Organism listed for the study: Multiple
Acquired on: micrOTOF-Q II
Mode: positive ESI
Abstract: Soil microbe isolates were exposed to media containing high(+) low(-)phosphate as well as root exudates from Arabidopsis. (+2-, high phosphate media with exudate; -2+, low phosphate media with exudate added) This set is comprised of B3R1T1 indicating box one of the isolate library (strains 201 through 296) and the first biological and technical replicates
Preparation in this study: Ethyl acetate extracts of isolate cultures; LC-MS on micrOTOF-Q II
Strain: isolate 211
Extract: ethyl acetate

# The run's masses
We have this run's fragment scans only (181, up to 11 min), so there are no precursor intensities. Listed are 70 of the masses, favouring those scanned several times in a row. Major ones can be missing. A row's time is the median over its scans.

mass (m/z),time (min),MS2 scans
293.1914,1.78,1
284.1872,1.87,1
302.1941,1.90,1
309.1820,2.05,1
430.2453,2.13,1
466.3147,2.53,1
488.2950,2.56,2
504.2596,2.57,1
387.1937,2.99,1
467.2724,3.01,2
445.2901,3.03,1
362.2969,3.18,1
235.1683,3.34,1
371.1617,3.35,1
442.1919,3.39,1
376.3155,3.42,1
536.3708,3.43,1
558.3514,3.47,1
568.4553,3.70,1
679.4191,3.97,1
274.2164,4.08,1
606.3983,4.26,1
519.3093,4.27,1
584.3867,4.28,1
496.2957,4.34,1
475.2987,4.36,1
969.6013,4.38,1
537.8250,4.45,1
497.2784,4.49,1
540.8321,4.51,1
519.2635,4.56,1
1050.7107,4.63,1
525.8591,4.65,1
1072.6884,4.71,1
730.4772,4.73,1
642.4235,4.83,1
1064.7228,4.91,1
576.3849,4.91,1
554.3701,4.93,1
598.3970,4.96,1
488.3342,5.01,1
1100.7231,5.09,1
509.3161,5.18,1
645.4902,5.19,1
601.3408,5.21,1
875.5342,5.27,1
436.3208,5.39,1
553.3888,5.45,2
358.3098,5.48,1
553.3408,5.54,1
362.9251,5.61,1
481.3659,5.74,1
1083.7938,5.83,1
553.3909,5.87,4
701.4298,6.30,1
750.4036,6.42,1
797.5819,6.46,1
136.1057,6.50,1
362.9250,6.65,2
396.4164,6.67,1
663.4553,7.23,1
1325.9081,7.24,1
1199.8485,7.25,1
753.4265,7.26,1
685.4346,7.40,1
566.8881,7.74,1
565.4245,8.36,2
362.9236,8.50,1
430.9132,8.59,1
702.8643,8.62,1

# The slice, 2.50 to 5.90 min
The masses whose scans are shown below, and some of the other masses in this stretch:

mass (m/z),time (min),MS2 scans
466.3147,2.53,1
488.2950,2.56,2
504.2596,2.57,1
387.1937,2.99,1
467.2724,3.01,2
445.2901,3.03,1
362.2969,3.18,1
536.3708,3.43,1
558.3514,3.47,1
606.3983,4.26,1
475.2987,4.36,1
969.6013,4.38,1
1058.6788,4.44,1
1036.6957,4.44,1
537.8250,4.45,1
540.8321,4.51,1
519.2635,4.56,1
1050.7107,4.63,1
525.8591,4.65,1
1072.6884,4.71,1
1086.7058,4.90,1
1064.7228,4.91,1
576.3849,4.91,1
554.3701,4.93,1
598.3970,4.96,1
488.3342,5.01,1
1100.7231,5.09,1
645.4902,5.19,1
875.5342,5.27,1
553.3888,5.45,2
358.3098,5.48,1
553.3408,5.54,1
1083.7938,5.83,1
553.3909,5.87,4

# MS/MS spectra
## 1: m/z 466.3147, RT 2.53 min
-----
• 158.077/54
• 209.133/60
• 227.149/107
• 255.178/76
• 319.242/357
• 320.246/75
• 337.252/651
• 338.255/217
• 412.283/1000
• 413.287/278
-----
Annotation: [M+H]+ of C26H43NO6; best candidate, uncertain: glycocholic acid, CC(CCC(=O)NCC(=O)O)C1CCC2C3C(O)CC4CC(O)CCC4(C)C3CC(O)C12C. (p = 0.55).
Chance of each structure for C26H43NO6 [M+H]+: 0.55 glycocholic acid, CC(CCC(=O)NCC(=O)O)C1CCC2C3C(O)CC4CC(O)CCC4(C)C3CC(O)C12C; 0.13 CC(CCC(=O)NCC(=O)O)C1CCC2C3(O)CCC4CC(O)CCC4(C)C3CC(O)C12C; 0.03 CC(CCC(=O)NCC(=O)O)C1CCC2C3CC(O)C4CC(O)CCC4(C)C3CC(O)C12C; 0.29 something else
Annotated peaks: 412.283 = C26H38NO3+; 337.252 = C24H33O+; 319.242 = C24H31+; 209.133 = C16H17+

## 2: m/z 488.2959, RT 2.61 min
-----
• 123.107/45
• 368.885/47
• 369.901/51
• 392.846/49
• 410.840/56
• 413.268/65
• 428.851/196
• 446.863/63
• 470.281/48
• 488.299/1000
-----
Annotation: Elutes with scan 1, and together they fit one molecule, C26H43NO6, as [M+H]+ there and [M+Na]+ here. So this ion is probably C26H43NNaO6+.

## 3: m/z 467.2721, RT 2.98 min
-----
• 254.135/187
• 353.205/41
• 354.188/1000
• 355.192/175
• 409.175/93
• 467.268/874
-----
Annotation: Ion C22H40N2NaO7+, likely [M+Na]+ of C22H40N2O7; structure open. This scan alone may not settle the call. (p = 0.90).
Annotated peaks: 467.268 = C22H40N2NaO7+ precursor; 254.135 = C11H21NNaO4+

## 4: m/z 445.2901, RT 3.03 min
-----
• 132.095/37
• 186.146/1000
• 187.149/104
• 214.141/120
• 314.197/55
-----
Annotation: Comes out with scan 3, and the two masses fit one molecule, C22H40N2O7, as [M+Na]+ there and [M+H]+ here. So this ion is probably C22H41N2O7+.

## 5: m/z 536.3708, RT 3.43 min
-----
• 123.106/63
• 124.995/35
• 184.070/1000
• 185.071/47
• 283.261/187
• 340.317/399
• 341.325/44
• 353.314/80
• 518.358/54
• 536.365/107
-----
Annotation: Composition C27H55NO7P+; not identified further.

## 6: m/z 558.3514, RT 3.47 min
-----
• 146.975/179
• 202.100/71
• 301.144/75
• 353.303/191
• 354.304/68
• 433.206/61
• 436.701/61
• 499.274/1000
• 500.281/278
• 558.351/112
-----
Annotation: Probably LPC 19:1, C27H54NO7P, as [M+Na]+. This ion alone may not settle the call. (p = 0.70).
Annotated peaks: 558.351 = C27H54NNaO7P+ precursor; 500.281 = C23H44NNaO7P+; 499.274 = C24H45NaO7P+

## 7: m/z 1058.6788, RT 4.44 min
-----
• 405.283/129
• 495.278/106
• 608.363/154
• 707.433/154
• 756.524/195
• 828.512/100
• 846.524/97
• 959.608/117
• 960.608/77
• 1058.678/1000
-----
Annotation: Tentatively CCC(C)CCCCCCCCC1CC(=O)NC(CCC(=O)OC)C(=O)NC(CC(C)C)C(=O)NC(CC(C)C)C(=O)NC(C(C)C)C(=O)NC(CC(=O)O)C(=O)NC(CC(C)C)C(=O)NC(C(C)C)C(=O)O1 or a related isomer (C53H93N7O13, [M+Na]+). (p = 0.51)

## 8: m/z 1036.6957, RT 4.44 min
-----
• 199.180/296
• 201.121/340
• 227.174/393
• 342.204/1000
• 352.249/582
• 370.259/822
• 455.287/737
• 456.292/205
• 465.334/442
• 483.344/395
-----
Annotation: Comes out with scan 7, and together they fit one molecule, C53H93N7O13, as [M+Na]+ there and [M+H]+ here. Going by this scan only: Tentatively Pumilacidin B, CC(C)CCCCCCCCCC1CC(=O)NC(CCC(=O)O)C(=O)NC(CC(C)C)C(=O)NC(CC(C)C)C(=O)NC(CC(C)C)C(=O)NC(CC(=O)O)C(=O)NC(CC(C)C)C(=O)NC(C(C)C)C(=O)O1 or a related isomer (C53H93N7O13, [M+H]+). (p = 0.51).
Chance of each structure for C53H93N7O13 [M+H]+: 0.07 Pumilacidin B, CC(C)CCCCCCCCCC1CC(=O)NC(CCC(=O)O)C(=O)NC(CC(C)C)C(=O)NC(CC(C)C)C(=O)NC(CC(C)C)C(=O)NC(CC(=O)O)C(=O)NC(CC(C)C)C(=O)NC(C(C)C)C(=O)O1; 0.06 CCCCCCCCCCCCC1CC(=O)NC(CCC(=O)O)C(=O)NC(CC(C)C)C(=O)NC(CC(C)C)C(=O)NC(CC(C)C)C(=O)NC(CC(=O)O)C(=O)NC(CC(C)C)C(=O)NC(C(C)C)C(=O)O1; 0.04 CC(C)CCCCCCCCCCCC(=O)N1C(=O)C(C(C)C)NC(=O)C(CC(C)C)NC(=O)C(CC(=O)O)NC(=O)C(CC(C)C)NC(=O)C(CC(C)C)NC(=O)C(CC(C)C)NC(=O)C1C(O)CC(=O)O; 0.83 something else
Annotated peaks: 227.174 = C12H23N2O2+; 199.180 = C11H23N2O+

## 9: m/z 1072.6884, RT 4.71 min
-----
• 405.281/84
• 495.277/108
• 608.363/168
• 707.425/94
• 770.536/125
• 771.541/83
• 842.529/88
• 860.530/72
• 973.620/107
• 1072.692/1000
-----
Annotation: Ion formula probably C54H95N7NaO13+. (p = 0.62)

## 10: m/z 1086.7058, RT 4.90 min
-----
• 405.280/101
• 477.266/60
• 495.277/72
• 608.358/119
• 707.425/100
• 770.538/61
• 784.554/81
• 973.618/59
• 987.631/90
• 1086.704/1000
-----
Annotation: Ion formula probably C55H97N7NaO13+. (p = 0.58)

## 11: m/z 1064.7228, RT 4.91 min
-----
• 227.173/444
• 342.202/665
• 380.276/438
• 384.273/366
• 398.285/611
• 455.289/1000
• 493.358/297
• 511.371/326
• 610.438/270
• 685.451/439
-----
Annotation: Ion formula probably C55H98N7O13+. (p = 0.58).
Chance of each structure for C55H97N7O13 [M+H]+: 0.21 CCC(C)C1NC(=O)C(CC(C)C)NC(=O)C(CC(=O)O)NC(=O)C(CC(C)C)NC(=O)C(CC(C)C)NC(=O)C(CC(C)C)NC(=O)C(CCC(=O)O)NC(=O)CC(CCCCCCCCCCC(C)C)OC1=O; 0.79 something else
Annotated peaks: 227.173 = C12H23N2O2+

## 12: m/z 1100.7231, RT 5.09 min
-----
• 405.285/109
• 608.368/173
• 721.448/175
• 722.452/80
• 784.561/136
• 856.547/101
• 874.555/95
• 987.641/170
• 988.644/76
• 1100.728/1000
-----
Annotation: Ion formula probably C56H99N7NaO13+. (p = 0.57).
Chance of each structure for C56H99N7O13 [M+Na]+: 0.10 pumilacidin C, CCC(C)C1NC(=O)C(CC(C)C)NC(=O)C(CC(=O)O)NC(=O)C(CC(C)C)NC(=O)C(CC(C)C)NC(=O)C(CC(C)C)NC(=O)C(CCC(=O)O)NC(=O)CC(CCCCCCCCCCCC(C)C)OC1=O; 0.90 something else

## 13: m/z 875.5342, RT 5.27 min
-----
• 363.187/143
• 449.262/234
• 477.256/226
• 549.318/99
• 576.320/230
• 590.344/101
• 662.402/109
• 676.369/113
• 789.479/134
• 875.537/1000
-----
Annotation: Ion formula probably C44H76N4NaO12+. (p = 0.58)

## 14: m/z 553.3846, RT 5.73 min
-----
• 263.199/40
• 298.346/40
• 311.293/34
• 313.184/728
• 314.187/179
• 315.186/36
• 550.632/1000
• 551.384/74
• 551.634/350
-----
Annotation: Ion formula probably C30H58NaO5S+.

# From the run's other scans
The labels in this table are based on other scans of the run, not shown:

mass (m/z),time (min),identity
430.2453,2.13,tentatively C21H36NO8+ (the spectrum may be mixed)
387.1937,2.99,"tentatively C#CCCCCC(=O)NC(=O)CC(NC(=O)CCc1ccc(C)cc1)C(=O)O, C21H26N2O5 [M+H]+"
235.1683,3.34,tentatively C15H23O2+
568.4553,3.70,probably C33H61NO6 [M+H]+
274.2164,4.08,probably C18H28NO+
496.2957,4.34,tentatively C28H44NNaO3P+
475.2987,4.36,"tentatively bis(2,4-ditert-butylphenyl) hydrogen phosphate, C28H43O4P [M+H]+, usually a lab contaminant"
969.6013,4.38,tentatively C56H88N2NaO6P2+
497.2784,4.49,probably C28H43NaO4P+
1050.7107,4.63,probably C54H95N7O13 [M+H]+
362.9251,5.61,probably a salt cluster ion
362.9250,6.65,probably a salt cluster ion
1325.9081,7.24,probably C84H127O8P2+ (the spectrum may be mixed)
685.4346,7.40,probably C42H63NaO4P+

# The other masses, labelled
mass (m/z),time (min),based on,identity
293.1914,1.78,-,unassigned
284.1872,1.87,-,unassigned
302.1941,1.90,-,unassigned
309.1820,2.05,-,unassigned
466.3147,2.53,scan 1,"tentatively glycocholic acid, C26H43NO6 [M+H]+"
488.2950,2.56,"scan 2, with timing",probably [M+Na]+ of the molecule that gives 466.3147 (tentatively glycocholic acid)
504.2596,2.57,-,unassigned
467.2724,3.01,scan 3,probably C22H40N2O7 [M+Na]+
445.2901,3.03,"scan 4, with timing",probably [M+H]+ of the molecule that gives 467.2724 (C22H40N2O7)
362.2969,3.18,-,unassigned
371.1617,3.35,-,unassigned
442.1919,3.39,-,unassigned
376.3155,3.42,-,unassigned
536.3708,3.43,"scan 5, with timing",probably [M+H]+ of the molecule that gives 558.3514 (likely LPC 19:1)
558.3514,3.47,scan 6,"likely LPC 19:1, C27H54NO7P [M+Na]+"
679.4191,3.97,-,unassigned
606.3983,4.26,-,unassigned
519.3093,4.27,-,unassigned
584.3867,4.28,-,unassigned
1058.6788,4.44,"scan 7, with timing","tentatively CCC(C)CCCCCCCCC1CC(=O)NC(CCC(=O)OC)C(=O)NC(CC(C)C)C(=O)NC(CC(C)C)C(=O)NC(C(C)C)C(=O)NC(CC(=O)O)C(=O)NC(CC(C)C)C(=O)NC(C(C)C)C(=O)O1 or an isomer, C53H93N7O13 [M+Na]+, though it may just be [M+Na]+ of the molecule that gives 1036.6957 (tentatively Pumilacidin B or an isomer)"
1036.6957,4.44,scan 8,"tentatively Pumilacidin B or an isomer, C53H93N7O13 [M+H]+"
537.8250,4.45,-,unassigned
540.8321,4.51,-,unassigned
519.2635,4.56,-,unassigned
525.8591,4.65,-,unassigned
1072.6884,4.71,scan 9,tentatively C54H95N7NaO13+
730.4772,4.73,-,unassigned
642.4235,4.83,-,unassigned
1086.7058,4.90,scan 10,tentatively C55H97N7NaO13+
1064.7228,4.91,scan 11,tentatively C55H98N7O13+
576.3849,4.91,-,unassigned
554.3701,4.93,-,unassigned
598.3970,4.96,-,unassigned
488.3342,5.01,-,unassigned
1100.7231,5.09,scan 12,tentatively C56H99N7NaO13+
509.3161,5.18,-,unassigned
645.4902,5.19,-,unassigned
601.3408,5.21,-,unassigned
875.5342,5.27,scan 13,tentatively C44H76N4NaO12+
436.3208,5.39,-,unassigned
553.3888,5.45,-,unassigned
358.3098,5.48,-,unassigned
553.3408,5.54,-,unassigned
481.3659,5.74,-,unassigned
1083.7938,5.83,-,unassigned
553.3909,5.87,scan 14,tentatively C30H58NaO5S+
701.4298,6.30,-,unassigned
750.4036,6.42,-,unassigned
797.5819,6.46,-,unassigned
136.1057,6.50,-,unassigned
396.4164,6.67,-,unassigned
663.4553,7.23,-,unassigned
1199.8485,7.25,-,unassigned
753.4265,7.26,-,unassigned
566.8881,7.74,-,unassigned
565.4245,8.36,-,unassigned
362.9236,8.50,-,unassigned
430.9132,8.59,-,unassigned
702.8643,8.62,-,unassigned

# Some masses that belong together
- At 2.53 min, 2 masses probably come from one molecule, tentatively glycocholic acid (C26H43NO6): 466.3147 [M+H]+ and 488.2950 [M+Na]+.
- At 3.01 min, 2 masses probably come from one molecule, C22H40N2O7: 467.2724 [M+Na]+ and 445.2901 [M+H]+.
- At 3.47 min, 2 masses probably come from one molecule, likely LPC 19:1 (C27H54NO7P): 558.3514 [M+Na]+ and 536.3708 [M+H]+.